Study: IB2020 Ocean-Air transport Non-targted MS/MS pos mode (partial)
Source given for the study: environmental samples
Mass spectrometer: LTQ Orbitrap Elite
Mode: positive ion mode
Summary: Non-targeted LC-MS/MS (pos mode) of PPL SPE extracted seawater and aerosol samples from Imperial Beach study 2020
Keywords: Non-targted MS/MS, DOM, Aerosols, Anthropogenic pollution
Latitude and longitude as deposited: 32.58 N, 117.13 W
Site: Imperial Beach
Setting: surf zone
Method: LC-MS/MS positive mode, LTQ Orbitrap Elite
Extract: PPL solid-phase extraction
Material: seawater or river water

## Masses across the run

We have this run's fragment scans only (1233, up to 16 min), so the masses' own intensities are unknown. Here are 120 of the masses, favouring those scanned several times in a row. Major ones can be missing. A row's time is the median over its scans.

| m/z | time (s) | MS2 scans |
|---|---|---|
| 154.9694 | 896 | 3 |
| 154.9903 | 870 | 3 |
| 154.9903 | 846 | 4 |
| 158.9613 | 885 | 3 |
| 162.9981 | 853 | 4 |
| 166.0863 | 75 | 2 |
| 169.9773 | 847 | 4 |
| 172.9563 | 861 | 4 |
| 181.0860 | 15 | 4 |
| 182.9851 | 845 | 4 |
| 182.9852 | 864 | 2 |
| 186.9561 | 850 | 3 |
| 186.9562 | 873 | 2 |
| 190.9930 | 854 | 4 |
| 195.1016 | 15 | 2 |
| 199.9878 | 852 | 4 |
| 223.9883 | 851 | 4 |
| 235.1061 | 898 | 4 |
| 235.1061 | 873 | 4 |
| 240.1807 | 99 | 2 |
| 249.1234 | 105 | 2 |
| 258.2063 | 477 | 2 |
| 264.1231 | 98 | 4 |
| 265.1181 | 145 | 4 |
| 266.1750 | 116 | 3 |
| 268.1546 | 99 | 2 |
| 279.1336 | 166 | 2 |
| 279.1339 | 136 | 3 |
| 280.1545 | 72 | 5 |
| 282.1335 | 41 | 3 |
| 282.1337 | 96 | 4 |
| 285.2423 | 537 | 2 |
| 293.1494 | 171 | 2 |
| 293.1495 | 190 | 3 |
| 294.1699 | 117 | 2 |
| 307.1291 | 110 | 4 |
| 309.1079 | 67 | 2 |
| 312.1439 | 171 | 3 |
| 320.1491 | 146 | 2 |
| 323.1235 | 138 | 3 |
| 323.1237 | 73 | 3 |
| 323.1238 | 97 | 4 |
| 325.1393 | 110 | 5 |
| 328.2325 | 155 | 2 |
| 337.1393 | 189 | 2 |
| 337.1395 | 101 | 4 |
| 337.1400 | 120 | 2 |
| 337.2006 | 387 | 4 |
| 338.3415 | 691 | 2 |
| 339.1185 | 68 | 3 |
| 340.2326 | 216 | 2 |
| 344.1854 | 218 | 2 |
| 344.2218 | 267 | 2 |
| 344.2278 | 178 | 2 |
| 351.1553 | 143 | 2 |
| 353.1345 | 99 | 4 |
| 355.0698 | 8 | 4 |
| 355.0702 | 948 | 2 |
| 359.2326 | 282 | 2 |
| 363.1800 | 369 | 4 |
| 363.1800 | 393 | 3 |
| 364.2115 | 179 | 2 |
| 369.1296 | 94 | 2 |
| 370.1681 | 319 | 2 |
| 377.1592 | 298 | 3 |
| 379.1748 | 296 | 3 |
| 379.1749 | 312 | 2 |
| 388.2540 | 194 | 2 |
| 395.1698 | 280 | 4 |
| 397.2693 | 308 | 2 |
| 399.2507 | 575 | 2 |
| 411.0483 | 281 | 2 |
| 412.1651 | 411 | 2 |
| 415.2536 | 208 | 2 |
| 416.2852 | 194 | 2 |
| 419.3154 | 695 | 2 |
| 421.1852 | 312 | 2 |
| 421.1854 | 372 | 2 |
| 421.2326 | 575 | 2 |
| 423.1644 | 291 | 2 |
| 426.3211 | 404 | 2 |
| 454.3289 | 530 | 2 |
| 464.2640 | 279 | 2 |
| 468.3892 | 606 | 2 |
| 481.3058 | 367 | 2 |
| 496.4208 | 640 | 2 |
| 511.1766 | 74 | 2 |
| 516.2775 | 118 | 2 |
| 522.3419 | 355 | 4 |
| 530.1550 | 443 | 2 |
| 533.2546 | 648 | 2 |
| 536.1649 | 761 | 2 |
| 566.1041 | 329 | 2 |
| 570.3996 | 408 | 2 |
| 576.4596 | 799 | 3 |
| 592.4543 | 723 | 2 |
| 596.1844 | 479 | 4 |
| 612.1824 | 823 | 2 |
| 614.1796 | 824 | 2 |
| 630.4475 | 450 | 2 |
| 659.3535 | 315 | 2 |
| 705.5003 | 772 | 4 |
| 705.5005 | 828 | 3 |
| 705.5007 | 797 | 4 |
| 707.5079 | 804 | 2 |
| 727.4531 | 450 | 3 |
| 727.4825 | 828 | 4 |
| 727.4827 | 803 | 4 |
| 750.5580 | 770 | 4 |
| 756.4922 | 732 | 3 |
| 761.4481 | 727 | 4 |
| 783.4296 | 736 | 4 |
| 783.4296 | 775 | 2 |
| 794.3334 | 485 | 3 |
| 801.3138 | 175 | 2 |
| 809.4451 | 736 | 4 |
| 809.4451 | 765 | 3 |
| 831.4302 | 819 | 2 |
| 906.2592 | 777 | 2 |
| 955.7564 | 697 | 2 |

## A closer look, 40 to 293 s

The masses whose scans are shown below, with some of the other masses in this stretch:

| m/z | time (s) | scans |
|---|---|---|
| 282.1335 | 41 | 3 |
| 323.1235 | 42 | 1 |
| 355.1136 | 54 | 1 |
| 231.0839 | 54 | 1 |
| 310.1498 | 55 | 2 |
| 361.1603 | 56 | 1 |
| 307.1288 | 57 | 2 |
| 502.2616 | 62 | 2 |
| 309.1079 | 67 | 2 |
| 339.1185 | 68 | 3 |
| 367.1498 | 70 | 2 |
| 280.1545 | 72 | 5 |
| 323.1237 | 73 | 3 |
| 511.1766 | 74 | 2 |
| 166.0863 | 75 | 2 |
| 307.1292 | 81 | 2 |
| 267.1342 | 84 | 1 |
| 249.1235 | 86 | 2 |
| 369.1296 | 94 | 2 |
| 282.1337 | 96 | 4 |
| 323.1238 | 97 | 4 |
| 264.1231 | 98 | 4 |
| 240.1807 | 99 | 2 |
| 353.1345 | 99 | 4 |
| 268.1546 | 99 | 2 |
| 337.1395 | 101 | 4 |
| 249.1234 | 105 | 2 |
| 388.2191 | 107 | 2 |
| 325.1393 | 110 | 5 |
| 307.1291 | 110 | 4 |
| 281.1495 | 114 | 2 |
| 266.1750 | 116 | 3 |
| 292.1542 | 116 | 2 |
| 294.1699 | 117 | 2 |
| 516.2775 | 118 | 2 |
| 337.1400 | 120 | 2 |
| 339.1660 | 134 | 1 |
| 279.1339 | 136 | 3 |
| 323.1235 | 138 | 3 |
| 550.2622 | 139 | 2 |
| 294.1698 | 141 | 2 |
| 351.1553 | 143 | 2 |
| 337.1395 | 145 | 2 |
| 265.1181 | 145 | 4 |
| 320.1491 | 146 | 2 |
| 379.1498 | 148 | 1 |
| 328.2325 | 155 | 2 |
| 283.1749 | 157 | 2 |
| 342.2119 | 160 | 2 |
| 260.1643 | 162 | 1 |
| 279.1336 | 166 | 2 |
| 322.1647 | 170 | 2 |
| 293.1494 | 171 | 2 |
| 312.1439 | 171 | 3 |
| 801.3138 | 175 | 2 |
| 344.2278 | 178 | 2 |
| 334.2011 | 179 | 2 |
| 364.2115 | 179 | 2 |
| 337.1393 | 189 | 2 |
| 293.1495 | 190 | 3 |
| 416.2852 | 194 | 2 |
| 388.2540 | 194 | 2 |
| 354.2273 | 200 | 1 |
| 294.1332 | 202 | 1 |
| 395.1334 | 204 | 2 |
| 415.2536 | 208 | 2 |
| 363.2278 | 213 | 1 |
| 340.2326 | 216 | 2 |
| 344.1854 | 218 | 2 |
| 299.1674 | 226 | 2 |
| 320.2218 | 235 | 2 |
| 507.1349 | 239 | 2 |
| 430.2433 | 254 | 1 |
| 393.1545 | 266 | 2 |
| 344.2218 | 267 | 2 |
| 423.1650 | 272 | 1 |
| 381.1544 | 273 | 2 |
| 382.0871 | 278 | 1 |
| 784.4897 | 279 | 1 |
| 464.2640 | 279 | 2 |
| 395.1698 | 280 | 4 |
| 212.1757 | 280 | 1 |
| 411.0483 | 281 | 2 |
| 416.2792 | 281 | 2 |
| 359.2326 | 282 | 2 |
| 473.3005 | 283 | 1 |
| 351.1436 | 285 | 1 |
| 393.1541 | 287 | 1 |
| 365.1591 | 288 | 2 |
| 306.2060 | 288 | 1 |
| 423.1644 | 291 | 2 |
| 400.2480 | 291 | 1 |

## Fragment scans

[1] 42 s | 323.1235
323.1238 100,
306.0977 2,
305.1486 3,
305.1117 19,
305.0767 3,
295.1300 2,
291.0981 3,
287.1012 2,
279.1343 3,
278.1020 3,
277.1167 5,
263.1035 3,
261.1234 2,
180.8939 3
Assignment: Ion formula probably C15H19N2O6+. The call may need more than this one scan. Estimated probability 0.79.
Assigned peaks:
  261.1234 C14H17N2O3+
  277.1167 C14H17N2O4+
  278.1020 C14H16NO5+
  287.1012 C15H15N2O4+
  305.1117 C15H17N2O5+
  323.1238 C15H19N2O6+ (precursor)

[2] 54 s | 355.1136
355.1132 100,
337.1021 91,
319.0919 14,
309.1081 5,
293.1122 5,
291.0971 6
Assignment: Ion C15H19N2O8+, likely [M+H]+ of C15H18N2O8; structure open. Estimated probability 0.87.
Assigned peaks:
  291.0971 C14H15N2O5+
  293.1122 C14H17N2O5+
  319.0919 C15H15N2O6+
  337.1021 C15H17N2O7+
  355.1132 C15H19N2O8+ (precursor)
Possible structures for C15H18N2O8 [M+H]+ (probability):
  O=C(O)CCCC(NC=CC1=CC(C(=O)O)=NC(C(=O)O)C1)C(=O)O (in silico), p=8%
  Nc1c(CC(=O)O)c(N)c(CC(=O)O)c(CC(=O)O)c1CCC(=O)O, p=4%
  Nc1c(CCC(=O)O)c(CC(=O)O)c(N)c(CC(=O)O)c1CC(=O)O, p=3%
  something else, p=85%

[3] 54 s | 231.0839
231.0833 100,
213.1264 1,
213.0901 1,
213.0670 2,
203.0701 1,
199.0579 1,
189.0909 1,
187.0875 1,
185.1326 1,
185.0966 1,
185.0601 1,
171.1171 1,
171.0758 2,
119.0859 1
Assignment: Composition C8H16NaO6+; not identified further. This ion alone may not settle the call.

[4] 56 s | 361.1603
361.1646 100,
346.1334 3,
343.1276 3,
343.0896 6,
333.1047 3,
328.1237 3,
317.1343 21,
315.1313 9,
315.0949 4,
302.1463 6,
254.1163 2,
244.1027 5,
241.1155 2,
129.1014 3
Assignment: Low-mass fragments fit 129.1014 C6H13N2O+.

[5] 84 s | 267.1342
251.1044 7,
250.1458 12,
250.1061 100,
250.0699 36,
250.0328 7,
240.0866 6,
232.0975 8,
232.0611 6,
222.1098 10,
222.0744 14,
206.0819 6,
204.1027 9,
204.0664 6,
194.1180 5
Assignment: Ion formula probably C13H19N2O4+. This ion alone may not settle the call. Estimated probability 0.65.
Assigned peaks:
  222.0744 C11H12NO4+
  250.1061 C13H16NO4+

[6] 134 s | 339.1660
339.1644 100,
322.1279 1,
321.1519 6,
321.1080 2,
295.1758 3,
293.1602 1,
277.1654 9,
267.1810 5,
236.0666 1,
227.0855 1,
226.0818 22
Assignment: Ion formula probably C15H23N4O5+. The call may need more than this one scan. Estimated probability 0.55.
Assigned peaks:
  226.0818 C9H12N3O4+
  236.0666 C10H10N3O4+
  267.1810 C13H23N4O2+
  277.1654 C14H21N4O2+
  293.1602 C14H21N4O3+
  295.1758 C14H23N4O3+
  339.1644 C15H23N4O5+ (precursor)

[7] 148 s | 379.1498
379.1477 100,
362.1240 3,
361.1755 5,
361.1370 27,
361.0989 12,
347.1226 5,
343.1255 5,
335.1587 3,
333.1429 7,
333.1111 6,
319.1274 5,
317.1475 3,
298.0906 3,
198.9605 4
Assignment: Ion formula probably C18H23N2O7+. Estimated probability 0.71.
Assigned peaks:
  298.0906 C13H16NO7+
  317.1475 C17H21N2O4+
  319.1274 C16H19N2O5+
  333.1429 C17H21N2O5+
  335.1587 C17H23N2O5+
  347.1226 C17H19N2O6+
  361.1370 C18H21N2O6+
  379.1477 C18H23N2O7+ (precursor)
Possible structures for C18H22N2O7 [M+H]+ (probability):
  COC1=C(C)C(=O)C2=C(C1=O)C(CO)N1C(=O)C3CC(C(O)O)C(N3)C1C2, p=12%
  something else, p=88%

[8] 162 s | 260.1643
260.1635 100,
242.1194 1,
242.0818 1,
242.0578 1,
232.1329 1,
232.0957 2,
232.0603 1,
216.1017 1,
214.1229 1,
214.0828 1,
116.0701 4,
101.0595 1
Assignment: Mass differences fit C2H4 to 232.1329. Low-mass fragments fit 116.0701 C5H10NO2+, 101.0595 C5H9O2+.

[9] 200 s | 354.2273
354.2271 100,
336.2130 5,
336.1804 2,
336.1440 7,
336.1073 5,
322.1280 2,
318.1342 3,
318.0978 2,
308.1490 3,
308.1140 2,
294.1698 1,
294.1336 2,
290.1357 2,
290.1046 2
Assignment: Ion formula probably C19H32NO5+. The call may need more than this one scan.

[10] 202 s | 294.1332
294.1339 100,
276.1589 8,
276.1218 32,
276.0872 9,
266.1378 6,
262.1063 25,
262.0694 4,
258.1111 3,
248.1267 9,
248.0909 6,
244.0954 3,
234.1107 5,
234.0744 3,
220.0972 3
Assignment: Ion C15H20NO5+, likely [M+H]+ of C15H19NO5; structure open. Estimated probability 0.84.
Assigned peaks:
  234.0744 C12H12NO4+
  234.1107 C13H16NO3+
  244.0954 C14H14NO3+
  248.0909 C13H14NO4+
  248.1267 C14H18NO3+
  258.1111 C15H16NO3+
  262.1063 C14H16NO4+
  266.1378 C14H20NO4+
  276.1218 C15H18NO4+
  294.1339 C15H20NO5+ (precursor)

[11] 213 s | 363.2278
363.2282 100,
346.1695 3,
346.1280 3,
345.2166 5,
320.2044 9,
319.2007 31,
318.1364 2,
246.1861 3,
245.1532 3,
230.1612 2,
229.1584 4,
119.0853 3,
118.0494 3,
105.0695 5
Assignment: Ion formula probably C20H31N2O4+. Estimated probability 0.58.
Assigned peaks:
  105.0695 C8H9+
  118.0494 C4H8NO3+
  119.0853 C9H11+
  229.1584 C16H21O+
  245.1532 C16H21O2+
  319.2007 C18H27N2O3+
  345.2166 C20H29N2O3+
  363.2282 C20H31N2O4+ (precursor)

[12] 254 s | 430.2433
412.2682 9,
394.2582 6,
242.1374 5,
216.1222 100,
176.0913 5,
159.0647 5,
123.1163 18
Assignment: Likely COC(=O)CCC(=O)OCCN1C(C)(C)CC(OC(=O)CCC(=O)OC)CC1(C)C (C21H35NO8, [M+H]+). Estimated probability 0.74.
Assigned peaks:
  123.1163 C9H15+
  159.0647 C7H11O4+
  176.0913 C7H14NO4+
  216.1222 C10H18NO4+
  242.1374 C12H20NO4+
Possible structures for C21H35NO8 [M+H]+ (probability):
  COC(=O)CCC(=O)OCCN1C(C)(C)CC(OC(=O)CCC(=O)OC)CC1(C)C, p=74%
  something else, p=26%

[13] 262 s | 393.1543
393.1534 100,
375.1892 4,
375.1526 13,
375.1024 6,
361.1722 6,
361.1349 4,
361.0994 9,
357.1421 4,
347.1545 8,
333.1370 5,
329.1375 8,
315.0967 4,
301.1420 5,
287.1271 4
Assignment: Ion C20H25O8+, likely [M+H]+ of C20H24O8; structure open.

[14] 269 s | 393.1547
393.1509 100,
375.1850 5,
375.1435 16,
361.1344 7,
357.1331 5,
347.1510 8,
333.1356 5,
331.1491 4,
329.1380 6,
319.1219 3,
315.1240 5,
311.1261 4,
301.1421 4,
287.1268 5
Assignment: Ion C20H25O8+, likely [M+H]+ of C20H24O8; structure open. Estimated probability 0.85.
Assigned peaks:
  287.1268 C17H19O4+
  301.1421 C18H21O4+
  311.1261 C19H19O4+
  329.1380 C19H21O5+
  375.1435 C20H23O7+
  393.1509 C20H25O8+ (precursor)

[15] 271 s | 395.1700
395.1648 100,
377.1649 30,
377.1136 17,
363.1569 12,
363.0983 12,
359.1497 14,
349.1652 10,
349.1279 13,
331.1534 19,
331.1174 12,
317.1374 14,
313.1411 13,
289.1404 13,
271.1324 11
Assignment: Ion C20H27O8+, likely [M+H]+ of C20H26O8; structure open.

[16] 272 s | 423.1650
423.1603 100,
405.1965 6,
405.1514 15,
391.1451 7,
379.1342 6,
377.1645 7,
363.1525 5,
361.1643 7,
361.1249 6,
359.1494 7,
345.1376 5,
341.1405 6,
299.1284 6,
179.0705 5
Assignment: Unknown.

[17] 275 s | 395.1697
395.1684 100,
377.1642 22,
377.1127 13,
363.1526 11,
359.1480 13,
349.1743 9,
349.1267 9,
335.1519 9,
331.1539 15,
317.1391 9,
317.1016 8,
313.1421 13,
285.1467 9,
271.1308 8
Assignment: Ion C20H27O8+, likely [M+H]+ of C20H26O8; structure open.

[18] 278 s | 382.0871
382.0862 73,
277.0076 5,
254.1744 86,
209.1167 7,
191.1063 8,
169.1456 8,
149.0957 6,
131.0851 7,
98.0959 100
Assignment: Low-mass fragments fit 149.0957 C10H13O+, 131.0851 C10H11+, 98.0959 C6H12N+.

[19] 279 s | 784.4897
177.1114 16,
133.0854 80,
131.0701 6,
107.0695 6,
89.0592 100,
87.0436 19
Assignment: Likely HO-PEG17-OH, OCCOCCOCCOCCOCCOCCOCCOCCOCCOCCOCCOCCOCCOCCOCCOCCOCCO (C34H70O18, [M+NH4]+). Estimated probability 0.87. Class: Organooxygen compounds.
Assigned peaks:
  87.0436 C4H7O2+
  89.0592 C4H9O2+
  107.0695 C4H11O3+
  131.0701 C6H11O3+
  133.0854 C6H13O3+
  177.1114 C8H17O4+
Possible structures for C34H70O18 [M+NH4]+ (probability):
  HO-PEG17-OH, OCCOCCOCCOCCOCCOCCOCCOCCOCCOCCOCCOCCOCCOCCOCCOCCOCCO, p=87%
  something else, p=13%

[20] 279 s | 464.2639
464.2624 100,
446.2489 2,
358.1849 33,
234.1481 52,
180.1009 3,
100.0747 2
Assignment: Ion formula probably C25H38NO7+. Estimated probability 0.54.
Assigned peaks:
  100.0747 C5H10NO+
  180.1009 C10H14NO2+
  234.1481 C14H20NO2+
  358.1849 C17H28NO7+
  464.2624 C25H38NO7+ (precursor)

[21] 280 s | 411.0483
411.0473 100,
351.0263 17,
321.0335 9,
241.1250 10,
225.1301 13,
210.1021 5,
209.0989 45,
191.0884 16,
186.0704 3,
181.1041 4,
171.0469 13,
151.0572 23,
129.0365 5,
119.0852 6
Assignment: Mass differences fit C2H4O2 to 351.0263. Tentative formulas, best first: C16H20BrN4O2S+, score 0.75. If right, neutral C16H19BrN4O2S, [M+H]+. Assuming C16H20BrN4O2S+: fragment formulas: 351.0263 C14H16BrN4S+, 321.0335 C13H14BrN4O+, 209.0989 C12H17OS+, 191.0884 C12H15S+, 181.1041 C11H17S+, 171.0469 C8H11O2S+, 151.0572 C9H11S+, 129.0365 C6H9OS+, 119.0852 C9H11+.

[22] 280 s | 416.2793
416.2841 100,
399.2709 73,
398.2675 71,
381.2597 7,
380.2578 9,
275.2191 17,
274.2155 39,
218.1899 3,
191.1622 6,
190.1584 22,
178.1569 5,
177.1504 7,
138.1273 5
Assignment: Mass differences fit H2O to 398.2675, 2 H2O to 380.2578. Low-mass fragments fit 138.1273 C9H16N+.

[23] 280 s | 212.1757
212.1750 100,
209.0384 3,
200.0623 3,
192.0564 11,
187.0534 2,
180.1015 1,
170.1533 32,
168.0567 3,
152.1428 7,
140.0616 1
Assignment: Ion formula probably C11H22N3O+. Estimated probability 0.63.
Assigned peaks:
  152.1428 C10H18N+
  170.1533 C10H20NO+
  212.1750 C11H22N3O+ (precursor)

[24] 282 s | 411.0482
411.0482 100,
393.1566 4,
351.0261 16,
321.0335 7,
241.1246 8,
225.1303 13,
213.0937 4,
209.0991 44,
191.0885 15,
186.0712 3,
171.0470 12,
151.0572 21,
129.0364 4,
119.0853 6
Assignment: Mass differences fit C2H4O2 to 351.0261. Low-mass fragments fit 119.0853 C9H11+. Tentative formulas, best first: C16H20BrN4O2S+, score 0.34.

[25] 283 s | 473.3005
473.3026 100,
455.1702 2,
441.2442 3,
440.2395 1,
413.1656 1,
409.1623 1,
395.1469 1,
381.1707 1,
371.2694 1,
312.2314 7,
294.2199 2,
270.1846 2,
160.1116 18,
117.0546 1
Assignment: Low-mass fragments fit 160.1116 C11H14N+, 117.0546 C5H9O3+. Tentative formulas, best first: C27H41N2O5+, score 0.26.

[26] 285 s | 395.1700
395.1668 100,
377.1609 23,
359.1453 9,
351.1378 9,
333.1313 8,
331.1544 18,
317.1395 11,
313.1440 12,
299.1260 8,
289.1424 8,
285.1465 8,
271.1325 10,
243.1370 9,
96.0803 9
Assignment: Composition C20H27O8+; not identified further. This scan alone may not settle the call.

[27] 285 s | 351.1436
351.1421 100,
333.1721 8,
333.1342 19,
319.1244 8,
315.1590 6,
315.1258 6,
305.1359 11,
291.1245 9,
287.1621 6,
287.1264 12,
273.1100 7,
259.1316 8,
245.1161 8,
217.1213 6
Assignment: Ion C18H23O7+, likely [M+H]+ of C18H22O7; structure open.

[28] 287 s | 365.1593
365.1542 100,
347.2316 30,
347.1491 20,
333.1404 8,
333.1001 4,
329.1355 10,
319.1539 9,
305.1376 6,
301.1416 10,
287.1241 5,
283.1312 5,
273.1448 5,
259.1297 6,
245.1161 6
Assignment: Ion C19H25O7+, likely [M+H]+ of C19H24O7; structure open.

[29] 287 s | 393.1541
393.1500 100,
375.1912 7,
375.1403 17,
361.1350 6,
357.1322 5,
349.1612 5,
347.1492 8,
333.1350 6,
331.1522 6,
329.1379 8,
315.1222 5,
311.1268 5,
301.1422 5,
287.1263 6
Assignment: Mass differences fit 2 H2O to 357.1322, CH2O2 + H2O to 329.1379.

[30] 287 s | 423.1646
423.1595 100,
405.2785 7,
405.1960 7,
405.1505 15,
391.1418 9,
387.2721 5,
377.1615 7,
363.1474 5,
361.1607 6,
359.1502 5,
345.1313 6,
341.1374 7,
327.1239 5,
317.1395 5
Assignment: No confident match or formula.

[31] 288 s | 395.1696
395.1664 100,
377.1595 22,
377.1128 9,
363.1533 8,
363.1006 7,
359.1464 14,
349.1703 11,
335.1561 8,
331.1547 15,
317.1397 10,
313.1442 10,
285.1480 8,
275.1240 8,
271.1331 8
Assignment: Composition C20H27O8+; not identified further.

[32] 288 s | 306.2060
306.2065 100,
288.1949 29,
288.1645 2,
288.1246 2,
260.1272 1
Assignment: Ion C18H28NO3+, likely [M+H]+ of C18H27NO3; structure open. Estimated probability 0.89.
Assigned peaks:
  288.1949 C18H26NO2+
  306.2065 C18H28NO3+ (precursor)
Possible structures for C18H27NO3 [M+H]+ (probability):
  Preubetain E, CN1C(CCCCCC(=O)O)CC(O)C1Cc1ccccc1, p=10%
  CCCCCC(O)C=CCNC(Cc1ccccc1)C(=O)O, p=3%
  CC(CCC(=O)O)C1CCC2C3CCC(=O)NC3=CCC12C, p=3%
  something else, p=84%

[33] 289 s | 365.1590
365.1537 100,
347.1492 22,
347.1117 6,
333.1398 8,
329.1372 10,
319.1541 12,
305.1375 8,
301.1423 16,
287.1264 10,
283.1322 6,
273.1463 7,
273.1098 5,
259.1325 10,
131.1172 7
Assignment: Mass differences fit 2 H2O to 329.1372, C2H4O2 to 305.1375, CH2O2 + H2O to 301.1423. Low-mass fragments fit 131.1172 C6H15N2O+.

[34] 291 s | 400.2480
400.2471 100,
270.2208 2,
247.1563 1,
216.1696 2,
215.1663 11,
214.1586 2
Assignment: Ion formula probably C24H34NO4+. This scan alone may not settle the call. Estimated probability 0.79.
Assigned peaks:
  214.1586 C15H20N+
  215.1663 C15H21N+•
  270.2208 C19H28N+
  400.2471 C24H34NO4+ (precursor)

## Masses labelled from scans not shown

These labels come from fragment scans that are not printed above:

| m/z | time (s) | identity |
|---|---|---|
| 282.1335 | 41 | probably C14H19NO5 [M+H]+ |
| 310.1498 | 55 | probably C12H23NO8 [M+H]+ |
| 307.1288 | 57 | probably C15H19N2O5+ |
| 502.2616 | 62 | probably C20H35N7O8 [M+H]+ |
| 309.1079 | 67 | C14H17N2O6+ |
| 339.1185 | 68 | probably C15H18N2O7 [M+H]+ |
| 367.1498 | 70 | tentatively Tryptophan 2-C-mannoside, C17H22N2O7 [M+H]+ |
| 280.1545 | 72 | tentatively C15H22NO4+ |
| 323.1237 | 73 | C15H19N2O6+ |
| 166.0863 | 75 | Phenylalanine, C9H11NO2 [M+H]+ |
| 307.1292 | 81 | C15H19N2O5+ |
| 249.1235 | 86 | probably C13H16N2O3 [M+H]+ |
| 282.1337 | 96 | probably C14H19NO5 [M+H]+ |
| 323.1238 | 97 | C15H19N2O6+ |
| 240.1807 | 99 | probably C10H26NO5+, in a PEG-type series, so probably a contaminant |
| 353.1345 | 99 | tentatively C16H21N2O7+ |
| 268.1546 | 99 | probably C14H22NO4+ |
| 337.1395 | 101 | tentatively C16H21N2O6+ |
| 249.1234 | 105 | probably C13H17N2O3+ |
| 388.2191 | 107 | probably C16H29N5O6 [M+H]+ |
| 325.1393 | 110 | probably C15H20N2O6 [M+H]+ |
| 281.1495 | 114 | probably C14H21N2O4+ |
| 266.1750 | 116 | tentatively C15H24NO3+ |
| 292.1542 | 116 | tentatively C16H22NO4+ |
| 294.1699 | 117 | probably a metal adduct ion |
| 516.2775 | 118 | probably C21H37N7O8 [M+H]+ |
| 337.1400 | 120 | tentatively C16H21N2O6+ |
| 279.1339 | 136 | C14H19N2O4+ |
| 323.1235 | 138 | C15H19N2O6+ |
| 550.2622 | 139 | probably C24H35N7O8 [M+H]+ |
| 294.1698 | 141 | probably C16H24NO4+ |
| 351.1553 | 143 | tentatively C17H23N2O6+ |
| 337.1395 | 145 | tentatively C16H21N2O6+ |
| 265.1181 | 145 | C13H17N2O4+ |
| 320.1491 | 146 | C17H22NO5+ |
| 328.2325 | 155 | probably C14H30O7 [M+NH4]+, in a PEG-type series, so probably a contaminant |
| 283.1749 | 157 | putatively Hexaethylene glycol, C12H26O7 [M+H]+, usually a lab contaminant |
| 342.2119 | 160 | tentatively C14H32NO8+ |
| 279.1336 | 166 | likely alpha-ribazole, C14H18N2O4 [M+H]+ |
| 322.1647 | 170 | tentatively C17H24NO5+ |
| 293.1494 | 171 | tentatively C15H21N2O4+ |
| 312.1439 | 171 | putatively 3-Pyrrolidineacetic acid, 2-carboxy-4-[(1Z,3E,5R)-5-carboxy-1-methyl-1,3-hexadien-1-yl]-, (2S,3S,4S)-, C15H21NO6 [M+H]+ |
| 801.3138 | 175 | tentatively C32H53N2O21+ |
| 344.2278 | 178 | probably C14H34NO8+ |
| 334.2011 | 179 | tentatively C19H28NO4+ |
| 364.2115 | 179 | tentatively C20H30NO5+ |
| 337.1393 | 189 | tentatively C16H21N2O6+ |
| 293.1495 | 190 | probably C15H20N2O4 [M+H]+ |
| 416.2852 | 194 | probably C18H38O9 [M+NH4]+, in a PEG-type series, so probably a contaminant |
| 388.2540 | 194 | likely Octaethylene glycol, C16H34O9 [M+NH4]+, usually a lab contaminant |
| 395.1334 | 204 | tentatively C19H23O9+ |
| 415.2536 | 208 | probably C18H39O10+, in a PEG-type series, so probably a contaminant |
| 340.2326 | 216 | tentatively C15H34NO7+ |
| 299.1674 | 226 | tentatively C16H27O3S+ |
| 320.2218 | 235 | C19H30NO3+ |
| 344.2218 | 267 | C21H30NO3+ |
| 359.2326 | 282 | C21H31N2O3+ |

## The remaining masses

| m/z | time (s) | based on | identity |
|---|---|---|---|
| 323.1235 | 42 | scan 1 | tentatively C15H19N2O6+ |
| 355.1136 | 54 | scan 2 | probably C15H18N2O8 [M+H]+ |
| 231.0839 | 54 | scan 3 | probably C8H16NaO6+ |
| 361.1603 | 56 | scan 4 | no label |
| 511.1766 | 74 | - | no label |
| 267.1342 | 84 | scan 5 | tentatively C13H19N2O4+ |
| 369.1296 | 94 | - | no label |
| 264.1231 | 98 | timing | probably [M+H-H2O]+ of the molecule that gives 282.1337 (C14H19NO5) |
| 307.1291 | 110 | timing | probably [M+H-H2O]+ of the molecule that gives 325.1393 (C15H20N2O6) |
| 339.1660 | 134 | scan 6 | tentatively C15H23N4O5+ |
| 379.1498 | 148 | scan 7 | tentatively C18H23N2O7+ |
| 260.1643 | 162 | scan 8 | no label |
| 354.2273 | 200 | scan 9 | tentatively C19H32NO5+ |
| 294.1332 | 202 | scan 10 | probably C15H19NO5 [M+H]+ |
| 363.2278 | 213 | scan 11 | tentatively C20H31N2O4+ |
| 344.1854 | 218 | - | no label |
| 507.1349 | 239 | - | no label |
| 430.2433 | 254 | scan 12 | likely COC(=O)CCC(=O)OCCN1C(C)(C)CC(OC(=O)CCC(=O)OC)CC1(C)C, C21H35NO8 [M+H]+, usually a lab contaminant |
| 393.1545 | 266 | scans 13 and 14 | probably C20H24O8 [M+H]+ |
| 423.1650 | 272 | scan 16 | no label |
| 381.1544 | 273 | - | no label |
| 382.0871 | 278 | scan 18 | no label |
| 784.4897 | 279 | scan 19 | likely HO-PEG17-OH, C34H70O18 [M+NH4]+, usually a lab contaminant |
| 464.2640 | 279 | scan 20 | tentatively C25H38NO7+ |
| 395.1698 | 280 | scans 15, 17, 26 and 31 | probably C20H26O8 [M+H]+ |
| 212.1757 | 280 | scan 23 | tentatively C11H22N3O+ |
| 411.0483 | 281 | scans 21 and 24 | no label |
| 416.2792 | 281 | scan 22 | no label |
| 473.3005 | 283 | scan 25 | no label |
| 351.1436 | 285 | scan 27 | probably C18H22O7 [M+H]+ |
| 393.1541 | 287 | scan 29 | no label |
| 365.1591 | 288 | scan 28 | probably C19H24O7 [M+H]+ |
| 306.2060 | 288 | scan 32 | probably C18H27NO3 [M+H]+ |
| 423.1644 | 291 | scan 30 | no label |
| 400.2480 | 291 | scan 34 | tentatively C24H34NO4+ |

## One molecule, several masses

- At 96 s, 2 masses probably come from one molecule, C14H19NO5: 282.1337 [M+H]+ and 264.1231 [M+H-H2O]+.
- At 110 s, 2 masses probably come from one molecule, C15H20N2O6: 325.1393 [M+H]+ and 307.1291 [M+H-H2O]+.